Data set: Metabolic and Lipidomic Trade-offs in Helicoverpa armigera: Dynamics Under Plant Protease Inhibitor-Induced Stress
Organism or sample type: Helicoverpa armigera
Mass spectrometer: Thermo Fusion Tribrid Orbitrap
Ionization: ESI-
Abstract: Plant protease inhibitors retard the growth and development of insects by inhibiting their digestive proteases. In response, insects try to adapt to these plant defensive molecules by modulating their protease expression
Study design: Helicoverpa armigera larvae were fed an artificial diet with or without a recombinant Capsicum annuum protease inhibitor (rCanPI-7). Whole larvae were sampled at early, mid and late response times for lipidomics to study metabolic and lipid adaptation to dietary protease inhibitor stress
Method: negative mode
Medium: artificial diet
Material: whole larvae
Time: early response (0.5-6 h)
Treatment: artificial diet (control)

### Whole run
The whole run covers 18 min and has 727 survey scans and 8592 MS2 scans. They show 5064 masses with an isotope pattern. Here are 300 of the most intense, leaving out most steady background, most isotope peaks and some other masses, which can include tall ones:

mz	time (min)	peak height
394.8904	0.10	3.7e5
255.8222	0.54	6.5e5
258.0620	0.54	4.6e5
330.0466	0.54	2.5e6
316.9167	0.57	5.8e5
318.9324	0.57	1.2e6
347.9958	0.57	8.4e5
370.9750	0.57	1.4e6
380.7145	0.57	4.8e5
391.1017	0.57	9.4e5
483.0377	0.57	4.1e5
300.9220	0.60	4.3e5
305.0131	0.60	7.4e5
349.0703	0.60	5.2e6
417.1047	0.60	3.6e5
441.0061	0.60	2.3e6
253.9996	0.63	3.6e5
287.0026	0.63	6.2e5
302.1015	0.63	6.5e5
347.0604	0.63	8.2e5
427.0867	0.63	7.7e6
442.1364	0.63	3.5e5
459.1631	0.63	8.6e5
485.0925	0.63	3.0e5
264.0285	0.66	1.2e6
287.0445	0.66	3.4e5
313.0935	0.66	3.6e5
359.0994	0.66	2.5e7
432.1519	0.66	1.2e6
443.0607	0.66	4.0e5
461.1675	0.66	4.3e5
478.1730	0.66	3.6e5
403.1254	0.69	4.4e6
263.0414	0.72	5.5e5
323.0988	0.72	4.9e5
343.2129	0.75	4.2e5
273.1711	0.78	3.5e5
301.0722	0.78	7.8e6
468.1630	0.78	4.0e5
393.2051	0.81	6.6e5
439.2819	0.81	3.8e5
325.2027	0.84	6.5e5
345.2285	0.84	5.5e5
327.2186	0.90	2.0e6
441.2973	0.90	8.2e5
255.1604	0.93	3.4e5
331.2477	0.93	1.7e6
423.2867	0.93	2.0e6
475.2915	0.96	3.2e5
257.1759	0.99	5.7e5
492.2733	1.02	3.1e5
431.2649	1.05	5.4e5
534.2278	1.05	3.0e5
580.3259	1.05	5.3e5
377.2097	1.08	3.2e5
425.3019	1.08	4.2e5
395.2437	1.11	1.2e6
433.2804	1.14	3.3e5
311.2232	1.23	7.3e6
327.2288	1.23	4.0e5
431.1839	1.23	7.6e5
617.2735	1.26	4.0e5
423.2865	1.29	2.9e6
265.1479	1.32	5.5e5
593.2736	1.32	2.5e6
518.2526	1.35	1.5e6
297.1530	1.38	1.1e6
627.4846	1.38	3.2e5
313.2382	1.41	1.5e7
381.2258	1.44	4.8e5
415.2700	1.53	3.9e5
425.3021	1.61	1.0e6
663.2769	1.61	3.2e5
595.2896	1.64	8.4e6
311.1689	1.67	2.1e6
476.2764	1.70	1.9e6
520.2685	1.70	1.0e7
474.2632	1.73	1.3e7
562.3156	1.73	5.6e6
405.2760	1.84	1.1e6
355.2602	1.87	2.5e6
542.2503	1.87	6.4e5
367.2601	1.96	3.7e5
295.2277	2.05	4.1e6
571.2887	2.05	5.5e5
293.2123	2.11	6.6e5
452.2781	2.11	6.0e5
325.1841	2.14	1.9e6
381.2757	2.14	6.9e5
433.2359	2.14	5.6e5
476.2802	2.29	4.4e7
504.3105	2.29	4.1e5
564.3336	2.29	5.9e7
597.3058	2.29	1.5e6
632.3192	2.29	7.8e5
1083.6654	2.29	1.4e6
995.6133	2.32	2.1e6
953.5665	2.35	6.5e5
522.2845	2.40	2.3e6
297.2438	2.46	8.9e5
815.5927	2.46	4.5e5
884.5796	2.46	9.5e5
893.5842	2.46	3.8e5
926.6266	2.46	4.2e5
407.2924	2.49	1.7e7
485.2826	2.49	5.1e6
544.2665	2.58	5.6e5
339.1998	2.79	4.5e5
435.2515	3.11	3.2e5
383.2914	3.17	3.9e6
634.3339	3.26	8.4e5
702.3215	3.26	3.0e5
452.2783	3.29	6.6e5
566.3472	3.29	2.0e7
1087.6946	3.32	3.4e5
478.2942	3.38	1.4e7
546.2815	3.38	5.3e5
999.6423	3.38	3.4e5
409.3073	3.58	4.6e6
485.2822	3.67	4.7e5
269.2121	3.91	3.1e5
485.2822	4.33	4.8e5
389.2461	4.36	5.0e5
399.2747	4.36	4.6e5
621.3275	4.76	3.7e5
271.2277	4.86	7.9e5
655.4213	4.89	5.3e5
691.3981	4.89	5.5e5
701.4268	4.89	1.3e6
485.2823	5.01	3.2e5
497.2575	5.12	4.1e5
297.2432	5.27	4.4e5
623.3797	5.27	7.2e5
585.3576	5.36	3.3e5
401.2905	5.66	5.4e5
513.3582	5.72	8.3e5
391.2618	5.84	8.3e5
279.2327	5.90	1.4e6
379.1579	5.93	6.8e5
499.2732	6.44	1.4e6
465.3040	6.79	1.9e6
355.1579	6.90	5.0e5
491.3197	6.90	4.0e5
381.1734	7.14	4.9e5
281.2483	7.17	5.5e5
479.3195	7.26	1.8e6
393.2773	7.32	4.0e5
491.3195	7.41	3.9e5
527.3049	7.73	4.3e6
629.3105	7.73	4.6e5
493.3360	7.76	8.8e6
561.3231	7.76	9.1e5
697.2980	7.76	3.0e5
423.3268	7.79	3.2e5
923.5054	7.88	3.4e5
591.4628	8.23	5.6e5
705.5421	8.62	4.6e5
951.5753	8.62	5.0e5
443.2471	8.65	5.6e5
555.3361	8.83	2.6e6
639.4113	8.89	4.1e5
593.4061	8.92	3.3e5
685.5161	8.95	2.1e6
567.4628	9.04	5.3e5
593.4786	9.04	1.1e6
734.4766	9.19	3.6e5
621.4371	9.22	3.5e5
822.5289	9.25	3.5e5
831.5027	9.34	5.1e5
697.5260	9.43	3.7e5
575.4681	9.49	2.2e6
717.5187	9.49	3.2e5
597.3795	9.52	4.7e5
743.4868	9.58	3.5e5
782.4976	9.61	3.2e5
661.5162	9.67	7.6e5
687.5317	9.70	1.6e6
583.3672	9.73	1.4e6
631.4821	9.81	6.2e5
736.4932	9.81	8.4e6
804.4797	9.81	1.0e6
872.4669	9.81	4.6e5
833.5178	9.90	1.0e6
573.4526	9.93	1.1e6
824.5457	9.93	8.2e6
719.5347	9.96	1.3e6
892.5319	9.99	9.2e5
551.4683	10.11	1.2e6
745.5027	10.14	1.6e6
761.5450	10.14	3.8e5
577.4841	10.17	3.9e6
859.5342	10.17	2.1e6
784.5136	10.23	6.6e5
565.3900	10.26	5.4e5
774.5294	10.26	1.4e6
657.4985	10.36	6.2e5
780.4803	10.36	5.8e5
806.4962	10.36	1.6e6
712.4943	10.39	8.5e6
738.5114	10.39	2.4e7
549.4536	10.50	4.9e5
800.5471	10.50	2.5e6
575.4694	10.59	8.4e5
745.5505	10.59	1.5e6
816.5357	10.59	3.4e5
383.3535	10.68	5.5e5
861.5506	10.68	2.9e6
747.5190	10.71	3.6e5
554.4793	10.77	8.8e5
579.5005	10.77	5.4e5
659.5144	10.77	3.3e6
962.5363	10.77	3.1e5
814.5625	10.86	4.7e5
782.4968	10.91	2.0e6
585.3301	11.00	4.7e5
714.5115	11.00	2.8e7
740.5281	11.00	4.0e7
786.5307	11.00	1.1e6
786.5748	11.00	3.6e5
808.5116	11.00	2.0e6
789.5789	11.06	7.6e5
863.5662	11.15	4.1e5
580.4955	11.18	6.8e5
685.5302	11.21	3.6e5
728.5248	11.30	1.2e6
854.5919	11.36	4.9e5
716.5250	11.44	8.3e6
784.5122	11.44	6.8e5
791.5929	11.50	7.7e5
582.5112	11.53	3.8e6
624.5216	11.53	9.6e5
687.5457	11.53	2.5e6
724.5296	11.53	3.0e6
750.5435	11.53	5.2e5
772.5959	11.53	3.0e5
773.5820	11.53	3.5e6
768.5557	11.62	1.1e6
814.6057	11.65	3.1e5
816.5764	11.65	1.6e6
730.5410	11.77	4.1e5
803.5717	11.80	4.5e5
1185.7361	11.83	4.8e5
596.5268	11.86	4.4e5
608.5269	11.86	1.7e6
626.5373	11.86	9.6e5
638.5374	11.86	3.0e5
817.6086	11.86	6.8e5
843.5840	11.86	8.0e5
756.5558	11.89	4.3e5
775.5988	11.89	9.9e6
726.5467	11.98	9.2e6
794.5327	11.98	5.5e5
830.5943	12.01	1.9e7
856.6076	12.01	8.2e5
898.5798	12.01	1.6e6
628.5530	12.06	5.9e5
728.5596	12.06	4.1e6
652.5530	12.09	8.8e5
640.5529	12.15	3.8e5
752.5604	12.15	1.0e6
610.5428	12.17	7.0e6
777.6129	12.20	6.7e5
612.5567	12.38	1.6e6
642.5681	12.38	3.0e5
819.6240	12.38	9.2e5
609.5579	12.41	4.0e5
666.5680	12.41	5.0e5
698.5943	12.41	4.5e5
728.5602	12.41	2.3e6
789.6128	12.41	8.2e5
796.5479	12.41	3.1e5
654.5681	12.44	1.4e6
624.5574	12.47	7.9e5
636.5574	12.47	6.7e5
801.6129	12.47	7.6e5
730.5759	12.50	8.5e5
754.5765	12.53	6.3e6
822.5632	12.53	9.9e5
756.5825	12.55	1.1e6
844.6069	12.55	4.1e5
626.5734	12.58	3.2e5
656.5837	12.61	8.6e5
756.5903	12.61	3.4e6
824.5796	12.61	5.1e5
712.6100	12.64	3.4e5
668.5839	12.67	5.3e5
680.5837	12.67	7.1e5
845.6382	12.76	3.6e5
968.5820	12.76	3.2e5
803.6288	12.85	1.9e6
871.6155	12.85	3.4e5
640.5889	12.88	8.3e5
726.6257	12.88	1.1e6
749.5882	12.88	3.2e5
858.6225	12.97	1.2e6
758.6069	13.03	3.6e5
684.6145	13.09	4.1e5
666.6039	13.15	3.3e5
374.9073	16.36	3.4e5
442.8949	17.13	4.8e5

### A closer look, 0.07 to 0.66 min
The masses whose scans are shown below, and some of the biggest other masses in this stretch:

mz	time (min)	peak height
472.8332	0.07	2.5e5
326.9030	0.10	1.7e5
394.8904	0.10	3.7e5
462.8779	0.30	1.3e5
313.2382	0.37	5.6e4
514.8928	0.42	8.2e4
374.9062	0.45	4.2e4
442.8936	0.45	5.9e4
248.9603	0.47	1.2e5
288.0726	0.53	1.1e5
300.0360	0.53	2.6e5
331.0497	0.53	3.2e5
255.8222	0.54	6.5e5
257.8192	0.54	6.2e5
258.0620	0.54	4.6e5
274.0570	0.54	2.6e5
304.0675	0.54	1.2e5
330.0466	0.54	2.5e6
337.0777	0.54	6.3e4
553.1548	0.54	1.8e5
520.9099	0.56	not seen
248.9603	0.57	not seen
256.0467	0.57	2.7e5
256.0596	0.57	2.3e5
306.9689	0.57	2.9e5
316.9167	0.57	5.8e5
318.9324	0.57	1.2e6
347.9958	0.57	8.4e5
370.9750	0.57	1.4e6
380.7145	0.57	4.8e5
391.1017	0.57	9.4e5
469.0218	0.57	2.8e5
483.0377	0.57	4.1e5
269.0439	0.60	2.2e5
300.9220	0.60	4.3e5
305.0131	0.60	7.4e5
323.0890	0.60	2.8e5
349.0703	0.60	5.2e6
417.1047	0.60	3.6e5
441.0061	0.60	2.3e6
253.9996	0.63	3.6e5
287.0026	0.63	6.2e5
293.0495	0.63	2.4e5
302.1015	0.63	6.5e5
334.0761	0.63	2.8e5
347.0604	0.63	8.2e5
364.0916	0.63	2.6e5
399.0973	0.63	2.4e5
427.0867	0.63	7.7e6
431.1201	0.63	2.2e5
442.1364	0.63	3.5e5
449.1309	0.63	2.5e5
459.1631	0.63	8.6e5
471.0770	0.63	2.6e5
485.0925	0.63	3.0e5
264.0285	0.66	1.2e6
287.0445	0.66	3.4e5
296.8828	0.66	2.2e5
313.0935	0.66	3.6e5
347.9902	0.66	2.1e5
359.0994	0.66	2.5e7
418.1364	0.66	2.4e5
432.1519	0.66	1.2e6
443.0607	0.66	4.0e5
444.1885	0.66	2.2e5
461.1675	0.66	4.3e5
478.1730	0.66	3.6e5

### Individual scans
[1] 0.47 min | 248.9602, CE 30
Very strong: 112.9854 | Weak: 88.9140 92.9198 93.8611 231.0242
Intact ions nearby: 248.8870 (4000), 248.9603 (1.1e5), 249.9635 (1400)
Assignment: Reads as inorganic or metal-containing ion. Estimated probability 0.65.

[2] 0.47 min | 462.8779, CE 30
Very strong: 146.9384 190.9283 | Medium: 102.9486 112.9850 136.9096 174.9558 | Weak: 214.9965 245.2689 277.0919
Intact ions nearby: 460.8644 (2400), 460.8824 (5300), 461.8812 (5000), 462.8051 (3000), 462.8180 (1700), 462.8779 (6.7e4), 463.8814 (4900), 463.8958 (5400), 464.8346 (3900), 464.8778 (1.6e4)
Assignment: Reads as inorganic or metal-containing ion. Estimated probability 0.80.

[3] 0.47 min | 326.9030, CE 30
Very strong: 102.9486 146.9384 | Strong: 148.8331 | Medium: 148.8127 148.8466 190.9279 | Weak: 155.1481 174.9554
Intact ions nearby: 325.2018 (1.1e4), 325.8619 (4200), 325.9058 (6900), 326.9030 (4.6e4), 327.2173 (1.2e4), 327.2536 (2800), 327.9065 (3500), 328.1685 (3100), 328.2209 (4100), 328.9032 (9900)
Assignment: Reads as inorganic or metal-containing ion. Estimated probability 0.80.

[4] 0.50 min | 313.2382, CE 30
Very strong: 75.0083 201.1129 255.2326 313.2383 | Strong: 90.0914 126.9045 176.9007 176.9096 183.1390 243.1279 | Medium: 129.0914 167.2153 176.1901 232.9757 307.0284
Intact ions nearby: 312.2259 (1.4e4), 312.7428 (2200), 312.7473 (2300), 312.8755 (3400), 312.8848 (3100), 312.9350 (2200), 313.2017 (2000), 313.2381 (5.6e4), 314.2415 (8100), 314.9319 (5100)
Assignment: Probably FA 18:1;O2, C18H34O4, as [M-H]-. A better scan would help confirm this. Estimated probability 0.73.
Fragment ions:
- 313.2383: C18H33O4- precursor
- 255.2326: C16H31O2-
- 201.1129: C10H17O4-
- 183.1390: C11H19O2-
- 129.0914: C7H13O2-
- 75.0083: C2H3O3-

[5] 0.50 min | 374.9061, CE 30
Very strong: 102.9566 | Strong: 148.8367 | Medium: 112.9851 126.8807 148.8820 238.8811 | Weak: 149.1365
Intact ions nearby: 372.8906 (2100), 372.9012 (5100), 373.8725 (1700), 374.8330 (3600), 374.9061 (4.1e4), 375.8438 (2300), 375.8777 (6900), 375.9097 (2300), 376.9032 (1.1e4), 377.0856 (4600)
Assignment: Reads as inorganic or metal-containing ion. Estimated probability 0.80.

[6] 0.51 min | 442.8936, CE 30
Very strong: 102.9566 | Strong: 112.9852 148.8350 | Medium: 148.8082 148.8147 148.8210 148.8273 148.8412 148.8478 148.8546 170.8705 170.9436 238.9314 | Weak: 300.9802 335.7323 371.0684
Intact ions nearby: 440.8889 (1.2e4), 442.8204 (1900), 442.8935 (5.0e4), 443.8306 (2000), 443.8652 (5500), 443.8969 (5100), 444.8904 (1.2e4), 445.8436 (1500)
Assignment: Reads as inorganic or metal-containing ion. Estimated probability 0.80.

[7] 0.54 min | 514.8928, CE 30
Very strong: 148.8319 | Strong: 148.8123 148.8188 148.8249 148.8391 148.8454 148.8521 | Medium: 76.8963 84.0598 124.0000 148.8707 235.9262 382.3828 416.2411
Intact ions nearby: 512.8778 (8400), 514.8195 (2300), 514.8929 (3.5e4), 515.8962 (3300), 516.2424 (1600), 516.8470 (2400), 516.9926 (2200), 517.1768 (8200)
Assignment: Reads as inorganic or metal-containing ion. Estimated probability 0.65.

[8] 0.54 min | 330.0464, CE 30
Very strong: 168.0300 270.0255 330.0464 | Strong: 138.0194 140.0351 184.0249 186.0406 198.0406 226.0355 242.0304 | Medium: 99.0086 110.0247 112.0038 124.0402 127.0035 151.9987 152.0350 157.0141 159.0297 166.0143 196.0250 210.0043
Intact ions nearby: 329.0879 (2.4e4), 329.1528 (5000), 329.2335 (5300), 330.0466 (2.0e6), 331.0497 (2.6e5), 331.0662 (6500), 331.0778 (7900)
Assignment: Precursor ion composition C12H12NO10-; no structure assigned.
Fragment ions:
- 330.0464: C12H12NO10- precursor
- 270.0255: C10H8NO8-
- 242.0304: C9H8NO7-
- 226.0355: C9H8NO6-
- 198.0406: C8H8NO5-
- 196.0250: C8H6NO5-
- 186.0406: C7H8NO5-
- 184.0249: C7H6NO5-
- 168.0300: C7H6NO4-
- 166.0143: C7H4NO4-
- 159.0297: C6H7O5-
- 157.0141: C6H5O5-
- 152.0350: C7H6NO3-
- 140.0351: C6H6NO3-
- 138.0194: C6H4NO3-
- 127.0035: C5H3O4-
- 124.0402: C6H6NO2-
- 112.0038: C4H2NO3-
- 110.0247: C5H4NO2-
- 99.0086: C4H3O3-

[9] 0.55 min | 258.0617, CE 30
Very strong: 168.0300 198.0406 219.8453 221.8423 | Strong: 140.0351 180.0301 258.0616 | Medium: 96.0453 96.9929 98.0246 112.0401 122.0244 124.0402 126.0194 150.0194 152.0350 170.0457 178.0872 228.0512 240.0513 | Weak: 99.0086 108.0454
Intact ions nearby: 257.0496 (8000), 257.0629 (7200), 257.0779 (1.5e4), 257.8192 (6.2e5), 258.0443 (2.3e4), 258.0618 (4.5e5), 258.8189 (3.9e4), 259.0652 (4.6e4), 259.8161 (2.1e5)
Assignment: Composition C10H12NO7-; not identified further. Estimated probability 0.92.
Fragment ions:
- 258.0616: C10H12NO7- precursor
- 240.0513: C10H10NO6-
- 228.0512: C9H10NO6-
- 198.0406: C8H8NO5-
- 180.0301: C8H6NO4-
- 170.0457: C7H8NO4-
- 168.0300: C7H6NO4-
- 152.0350: C7H6NO3-
- 150.0194: C7H4NO3-
- 140.0351: C6H6NO3-
- 126.0194: C5H4NO3-
- 124.0402: C6H6NO2-
- 122.0244: C6H4NO2-
- 112.0401: C5H6NO2-
- 108.0454: C6H6NO-
- 99.0086: C4H3O3-
- 98.0246: C4H4NO2-
- 96.9929: C4HO3-
- 96.0453: C5H6NO-

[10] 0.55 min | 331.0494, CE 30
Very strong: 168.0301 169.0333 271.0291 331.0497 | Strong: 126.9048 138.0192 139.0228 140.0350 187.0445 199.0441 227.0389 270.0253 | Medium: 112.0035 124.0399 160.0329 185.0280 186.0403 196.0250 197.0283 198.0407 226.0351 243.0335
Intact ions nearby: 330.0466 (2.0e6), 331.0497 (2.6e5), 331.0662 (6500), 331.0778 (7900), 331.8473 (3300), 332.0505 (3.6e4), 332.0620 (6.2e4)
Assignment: Neutral losses: C2H4O2 to 271.0291.

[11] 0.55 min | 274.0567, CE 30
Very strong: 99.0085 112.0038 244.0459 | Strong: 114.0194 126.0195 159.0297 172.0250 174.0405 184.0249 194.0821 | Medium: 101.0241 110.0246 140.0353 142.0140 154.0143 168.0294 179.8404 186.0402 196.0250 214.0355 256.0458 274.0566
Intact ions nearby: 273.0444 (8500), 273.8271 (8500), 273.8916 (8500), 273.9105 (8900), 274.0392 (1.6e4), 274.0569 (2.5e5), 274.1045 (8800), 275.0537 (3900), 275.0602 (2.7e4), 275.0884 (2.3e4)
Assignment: Composition C10H12NO8-; not identified further. Estimated probability 0.97.
Fragment ions:
- 274.0566: C10H12NO8- precursor
- 256.0458: C10H10NO7-
- 244.0459: C9H10NO7-
- 214.0355: C8H8NO6-
- 196.0250: C8H6NO5-
- 186.0402: C7H8NO5-
- 184.0249: C7H6NO5-
- 174.0405: C6H8NO5-
- 172.0250: C6H6NO5-
- 168.0294: C7H6NO4-
- 159.0297: C6H7O5-
- 154.0143: C6H4NO4-
- 142.0140: C5H4NO4-
- 140.0353: C6H6NO3-
- 126.0195: C5H4NO3-
- 114.0194: C4H4NO3-
- 112.0038: C4H2NO3-
- 110.0246: C5H4NO2-
- 101.0241: C4H5O3-
- 99.0085: C4H3O3-

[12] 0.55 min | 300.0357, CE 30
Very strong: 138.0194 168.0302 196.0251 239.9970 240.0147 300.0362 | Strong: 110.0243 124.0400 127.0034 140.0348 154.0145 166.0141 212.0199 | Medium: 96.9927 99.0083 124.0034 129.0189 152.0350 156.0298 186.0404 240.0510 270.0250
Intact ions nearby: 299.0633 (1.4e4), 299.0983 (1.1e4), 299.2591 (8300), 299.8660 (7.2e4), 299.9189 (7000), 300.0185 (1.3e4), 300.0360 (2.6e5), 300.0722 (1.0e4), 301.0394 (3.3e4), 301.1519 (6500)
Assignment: Neutral losses: CH2O to 270.0250, C2H4O2 to 240.0147, C6H8O6 to 124.0034.

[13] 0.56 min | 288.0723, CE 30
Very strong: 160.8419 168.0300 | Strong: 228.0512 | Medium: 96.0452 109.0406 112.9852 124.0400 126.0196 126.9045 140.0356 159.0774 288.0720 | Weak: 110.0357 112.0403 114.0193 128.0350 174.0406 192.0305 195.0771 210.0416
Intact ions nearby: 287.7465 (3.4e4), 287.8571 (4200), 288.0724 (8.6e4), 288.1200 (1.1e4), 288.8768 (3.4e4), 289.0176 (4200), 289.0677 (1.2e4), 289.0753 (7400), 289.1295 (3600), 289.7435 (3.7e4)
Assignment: Neutral losses: C2H4O2 to 228.0512.

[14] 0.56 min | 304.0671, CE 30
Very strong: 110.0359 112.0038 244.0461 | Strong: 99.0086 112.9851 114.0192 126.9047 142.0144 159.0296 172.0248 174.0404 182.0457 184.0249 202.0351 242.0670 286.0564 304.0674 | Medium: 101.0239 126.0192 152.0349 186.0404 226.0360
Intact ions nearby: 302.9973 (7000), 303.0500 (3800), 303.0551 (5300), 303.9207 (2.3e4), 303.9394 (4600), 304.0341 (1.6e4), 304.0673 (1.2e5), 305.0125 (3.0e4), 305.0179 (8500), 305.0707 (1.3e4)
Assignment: Ion formula probably C11H14NO9-. Estimated probability 0.81.
Fragment ions:
- 304.0674: C11H14NO9- precursor
- 286.0564: C11H12NO8-
- 244.0461: C9H10NO7-
- 242.0670: C10H12NO6-
- 226.0360: C9H8NO6-
- 202.0351: C7H8NO6-
- 186.0404: C7H8NO5-
- 184.0249: C7H6NO5-
- 182.0457: C8H8NO4-
- 174.0404: C6H8NO5-
- 172.0248: C6H6NO5-
- 159.0296: C6H7O5-
- 152.0349: C7H6NO3-
- 142.0144: C5H4NO4-
- 126.0192: C5H4NO3-
- 114.0192: C4H4NO3-
- 112.0038: C4H2NO3-
- 101.0239: C4H5O3-
- 99.0086: C4H3O3-

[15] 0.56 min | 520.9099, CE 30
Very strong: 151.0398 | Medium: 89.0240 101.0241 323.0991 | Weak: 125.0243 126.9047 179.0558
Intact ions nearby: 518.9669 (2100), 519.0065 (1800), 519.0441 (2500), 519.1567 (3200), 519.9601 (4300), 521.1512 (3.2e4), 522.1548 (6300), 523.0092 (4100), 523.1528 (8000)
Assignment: No confident match or formula.

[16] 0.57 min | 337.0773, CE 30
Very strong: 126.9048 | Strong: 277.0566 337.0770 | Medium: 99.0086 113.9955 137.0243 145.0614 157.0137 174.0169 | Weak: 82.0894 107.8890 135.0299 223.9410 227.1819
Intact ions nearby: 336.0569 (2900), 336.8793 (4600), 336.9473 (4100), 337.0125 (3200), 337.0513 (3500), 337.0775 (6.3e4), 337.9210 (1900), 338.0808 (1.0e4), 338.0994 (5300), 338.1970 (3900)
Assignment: Composition C12H17O11-; not identified further. Some main peaks are unassigned, so the spectrum may be mixed.

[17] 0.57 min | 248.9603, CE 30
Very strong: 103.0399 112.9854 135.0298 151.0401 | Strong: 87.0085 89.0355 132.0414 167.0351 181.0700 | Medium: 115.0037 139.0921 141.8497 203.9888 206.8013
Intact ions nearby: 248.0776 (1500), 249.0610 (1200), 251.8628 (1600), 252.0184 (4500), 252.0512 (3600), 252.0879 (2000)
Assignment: Unassigned.

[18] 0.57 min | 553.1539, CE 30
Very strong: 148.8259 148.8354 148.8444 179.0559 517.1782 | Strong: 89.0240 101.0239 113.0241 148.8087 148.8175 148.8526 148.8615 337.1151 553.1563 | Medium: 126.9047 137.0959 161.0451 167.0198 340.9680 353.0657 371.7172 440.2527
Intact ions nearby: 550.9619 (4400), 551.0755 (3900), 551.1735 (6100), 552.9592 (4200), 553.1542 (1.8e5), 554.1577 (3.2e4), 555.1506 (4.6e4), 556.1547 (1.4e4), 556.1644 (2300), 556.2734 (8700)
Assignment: C19H34ClO16-; most likely C19H34O16 as [M+Cl]-. No structure assigned. Some main peaks are unassigned, so the spectrum may be mixed.

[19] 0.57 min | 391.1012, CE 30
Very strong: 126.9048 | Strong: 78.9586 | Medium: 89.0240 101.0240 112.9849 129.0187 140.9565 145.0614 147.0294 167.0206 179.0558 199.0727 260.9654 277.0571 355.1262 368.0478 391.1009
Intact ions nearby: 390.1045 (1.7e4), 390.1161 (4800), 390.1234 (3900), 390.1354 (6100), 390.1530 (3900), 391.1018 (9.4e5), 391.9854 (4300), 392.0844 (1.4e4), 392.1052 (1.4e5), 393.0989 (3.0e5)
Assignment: No annotation.

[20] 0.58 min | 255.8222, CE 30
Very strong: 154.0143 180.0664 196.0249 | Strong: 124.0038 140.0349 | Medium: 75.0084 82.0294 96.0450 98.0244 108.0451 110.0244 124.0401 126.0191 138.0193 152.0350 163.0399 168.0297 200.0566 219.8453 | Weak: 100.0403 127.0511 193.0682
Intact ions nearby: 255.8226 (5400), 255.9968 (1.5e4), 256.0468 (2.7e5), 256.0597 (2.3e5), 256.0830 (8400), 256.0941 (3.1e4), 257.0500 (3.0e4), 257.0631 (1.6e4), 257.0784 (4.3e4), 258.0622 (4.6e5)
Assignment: Reads as inorganic or metal-containing ion. A better scan would help confirm this. Estimated probability 0.78. The spectrum may be mixed.

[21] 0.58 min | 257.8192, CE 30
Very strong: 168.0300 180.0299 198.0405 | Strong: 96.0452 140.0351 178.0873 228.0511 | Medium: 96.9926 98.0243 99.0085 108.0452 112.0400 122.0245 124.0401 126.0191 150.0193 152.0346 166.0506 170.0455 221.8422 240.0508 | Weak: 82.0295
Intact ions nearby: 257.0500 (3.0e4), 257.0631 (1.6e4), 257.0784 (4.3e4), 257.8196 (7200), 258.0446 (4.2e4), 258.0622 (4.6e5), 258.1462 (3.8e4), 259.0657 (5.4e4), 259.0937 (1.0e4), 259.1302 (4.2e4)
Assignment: Reads as inorganic or metal-containing ion. A better scan would help confirm this. Estimated probability 0.78. The spectrum may be mixed.

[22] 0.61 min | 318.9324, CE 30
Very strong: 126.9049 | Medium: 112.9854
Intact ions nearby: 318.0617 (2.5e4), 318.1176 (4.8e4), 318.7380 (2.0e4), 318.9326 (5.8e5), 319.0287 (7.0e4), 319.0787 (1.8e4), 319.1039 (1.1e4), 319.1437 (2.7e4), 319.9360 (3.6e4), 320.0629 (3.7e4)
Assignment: Reads as inorganic or metal-containing ion. Estimated probability 0.80.

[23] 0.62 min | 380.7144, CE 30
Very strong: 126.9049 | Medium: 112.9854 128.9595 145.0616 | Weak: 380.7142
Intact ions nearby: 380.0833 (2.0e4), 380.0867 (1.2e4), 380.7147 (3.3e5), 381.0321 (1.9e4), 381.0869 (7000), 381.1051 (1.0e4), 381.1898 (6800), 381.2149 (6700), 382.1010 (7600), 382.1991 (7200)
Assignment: Reads as inorganic or metal-containing ion. Estimated probability 0.80.

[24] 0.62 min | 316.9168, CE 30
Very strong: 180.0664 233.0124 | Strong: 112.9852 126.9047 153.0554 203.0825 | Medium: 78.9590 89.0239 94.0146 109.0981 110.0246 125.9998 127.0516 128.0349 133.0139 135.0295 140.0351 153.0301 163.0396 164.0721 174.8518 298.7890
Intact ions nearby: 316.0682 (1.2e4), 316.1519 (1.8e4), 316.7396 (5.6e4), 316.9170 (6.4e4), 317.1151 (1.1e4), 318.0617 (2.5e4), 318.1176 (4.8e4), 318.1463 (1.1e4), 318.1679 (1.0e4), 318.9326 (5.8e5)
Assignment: Not annotated. The spectrum may be mixed.

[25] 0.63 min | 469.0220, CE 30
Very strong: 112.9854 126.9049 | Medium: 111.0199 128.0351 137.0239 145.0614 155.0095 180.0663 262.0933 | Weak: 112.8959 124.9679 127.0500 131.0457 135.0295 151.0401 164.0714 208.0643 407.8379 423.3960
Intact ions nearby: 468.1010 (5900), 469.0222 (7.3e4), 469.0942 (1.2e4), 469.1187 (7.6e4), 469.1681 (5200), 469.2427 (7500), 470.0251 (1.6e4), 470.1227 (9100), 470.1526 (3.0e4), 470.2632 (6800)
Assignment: Reads as inorganic or metal-containing ion. Estimated probability 0.80. The spectrum may be mixed.

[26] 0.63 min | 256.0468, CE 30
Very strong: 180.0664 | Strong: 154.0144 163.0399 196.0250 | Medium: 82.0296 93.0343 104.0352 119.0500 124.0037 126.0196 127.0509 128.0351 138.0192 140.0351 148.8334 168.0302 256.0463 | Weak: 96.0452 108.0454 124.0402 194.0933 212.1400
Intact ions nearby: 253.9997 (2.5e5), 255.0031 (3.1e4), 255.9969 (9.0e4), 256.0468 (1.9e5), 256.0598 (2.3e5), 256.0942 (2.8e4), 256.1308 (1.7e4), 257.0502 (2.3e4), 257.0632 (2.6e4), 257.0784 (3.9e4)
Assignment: Appears at about the same time as scan 11, which has this ion among its fragments, so it may be a piece broken off in the ion source. From this scan alone: C10H10NO7-; most likely C10H13NO8 as [M-H-H2O]-. No structure assigned. Another ion of the same compound would help confirm this. Estimated probability 0.77. The spectrum may be mixed.
Fragment ions:
- 256.0463: C10H10NO7- precursor
- 196.0250: C8H6NO5-
- 168.0302: C7H6NO4-
- 163.0399: C9H7O3-
- 154.0144: C6H4NO4-
- 140.0351: C6H6NO3-
- 138.0192: C6H4NO3-
- 128.0351: C5H6NO3-
- 126.0196: C5H4NO3-
- 124.0402: C6H6NO2-
- 119.0500: C8H7O-
- 108.0454: C6H6NO-
- 104.0352: C3H6NO3-
- 96.0452: C5H6NO-
- 93.0343: C6H5O-
- 82.0296: C4H4NO-

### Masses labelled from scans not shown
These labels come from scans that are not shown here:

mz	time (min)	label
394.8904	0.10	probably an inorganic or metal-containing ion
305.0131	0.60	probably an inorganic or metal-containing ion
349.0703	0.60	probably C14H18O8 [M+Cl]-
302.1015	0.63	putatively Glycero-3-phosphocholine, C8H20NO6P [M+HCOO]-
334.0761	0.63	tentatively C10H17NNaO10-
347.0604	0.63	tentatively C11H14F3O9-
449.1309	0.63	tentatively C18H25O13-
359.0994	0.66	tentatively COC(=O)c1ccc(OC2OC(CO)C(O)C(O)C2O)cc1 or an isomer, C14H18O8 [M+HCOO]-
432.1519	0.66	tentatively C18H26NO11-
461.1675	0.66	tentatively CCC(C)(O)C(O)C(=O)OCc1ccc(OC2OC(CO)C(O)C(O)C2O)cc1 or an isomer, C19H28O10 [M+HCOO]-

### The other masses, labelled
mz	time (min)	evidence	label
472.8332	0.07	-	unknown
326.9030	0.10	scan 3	probably an inorganic or metal-containing ion
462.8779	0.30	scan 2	probably an inorganic or metal-containing ion
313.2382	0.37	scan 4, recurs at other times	likely FA 18:1;O2, C18H34O4 [M-H]- (perhaps background, or a peak's tail)
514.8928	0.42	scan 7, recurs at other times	probably an inorganic or metal-containing ion (perhaps background, or a peak's tail)
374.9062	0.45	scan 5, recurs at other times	probably an inorganic or metal-containing ion (perhaps background, or a peak's tail)
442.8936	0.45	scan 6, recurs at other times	probably an inorganic or metal-containing ion (perhaps background, or a peak's tail)
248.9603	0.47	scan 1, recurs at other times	probably an inorganic or metal-containing ion (perhaps background, or a peak's tail)
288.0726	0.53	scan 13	unknown
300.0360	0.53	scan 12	unknown
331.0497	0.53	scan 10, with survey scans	probably an isotope peak of 330.0466
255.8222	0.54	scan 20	probably an inorganic or metal-containing ion
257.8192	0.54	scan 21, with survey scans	probably an isotope peak of 255.8222
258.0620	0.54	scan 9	C10H12NO7-
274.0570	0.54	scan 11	C10H12NO8-
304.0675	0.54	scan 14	tentatively C11H14NO9-
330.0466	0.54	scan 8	C12H12NO10-
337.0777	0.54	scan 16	probably C12H17O11- (the spectrum may be mixed)
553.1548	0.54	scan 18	probably C19H34O16 [M+Cl]- (the spectrum may be mixed)
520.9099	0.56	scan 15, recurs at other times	unknown (perhaps background, or a peak's tail)
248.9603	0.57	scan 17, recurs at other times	unknown (perhaps background, or a peak's tail)
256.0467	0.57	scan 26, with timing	C10H10NO7-, probably an in-source fragment of the molecule that gives 274.0570 (C10H12NO8-)
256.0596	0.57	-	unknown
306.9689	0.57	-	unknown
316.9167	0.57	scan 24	unknown
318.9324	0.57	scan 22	probably an inorganic or metal-containing ion
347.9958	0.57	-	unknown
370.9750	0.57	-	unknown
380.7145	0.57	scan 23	probably an inorganic or metal-containing ion
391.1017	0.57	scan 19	unknown
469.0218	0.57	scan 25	probably an inorganic or metal-containing ion
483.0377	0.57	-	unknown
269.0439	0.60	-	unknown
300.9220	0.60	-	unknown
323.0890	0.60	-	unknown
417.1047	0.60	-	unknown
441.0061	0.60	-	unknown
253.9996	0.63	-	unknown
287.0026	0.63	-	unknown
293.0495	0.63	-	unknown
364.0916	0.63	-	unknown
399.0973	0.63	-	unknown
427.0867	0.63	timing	probably [M+HCOO+HCOONa]- of the molecule that gives 359.0994 (tentatively COC(=O)c1ccc(OC2OC(CO)C(O)C(O)C2O)cc1 or an isomer)
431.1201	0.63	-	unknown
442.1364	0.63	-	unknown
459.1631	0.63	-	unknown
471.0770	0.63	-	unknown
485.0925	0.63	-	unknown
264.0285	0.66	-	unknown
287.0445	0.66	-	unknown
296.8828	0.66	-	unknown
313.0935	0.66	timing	probably [M-H]- of the molecule that gives 359.0994 (tentatively COC(=O)c1ccc(OC2OC(CO)C(O)C(O)C2O)cc1 or an isomer)
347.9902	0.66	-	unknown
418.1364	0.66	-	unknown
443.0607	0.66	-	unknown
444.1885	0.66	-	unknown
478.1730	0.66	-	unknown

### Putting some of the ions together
- At 0.66 min, 3 masses probably come from one molecule, tentatively COC(=O)c1ccc(OC2OC(CO)C(O)C(O)C2O)cc1 or an isomer (C14H18O8): 359.0994 [M+HCOO]-, 313.0935 [M-H]- and 427.0867 [M+HCOO+HCOONa]-.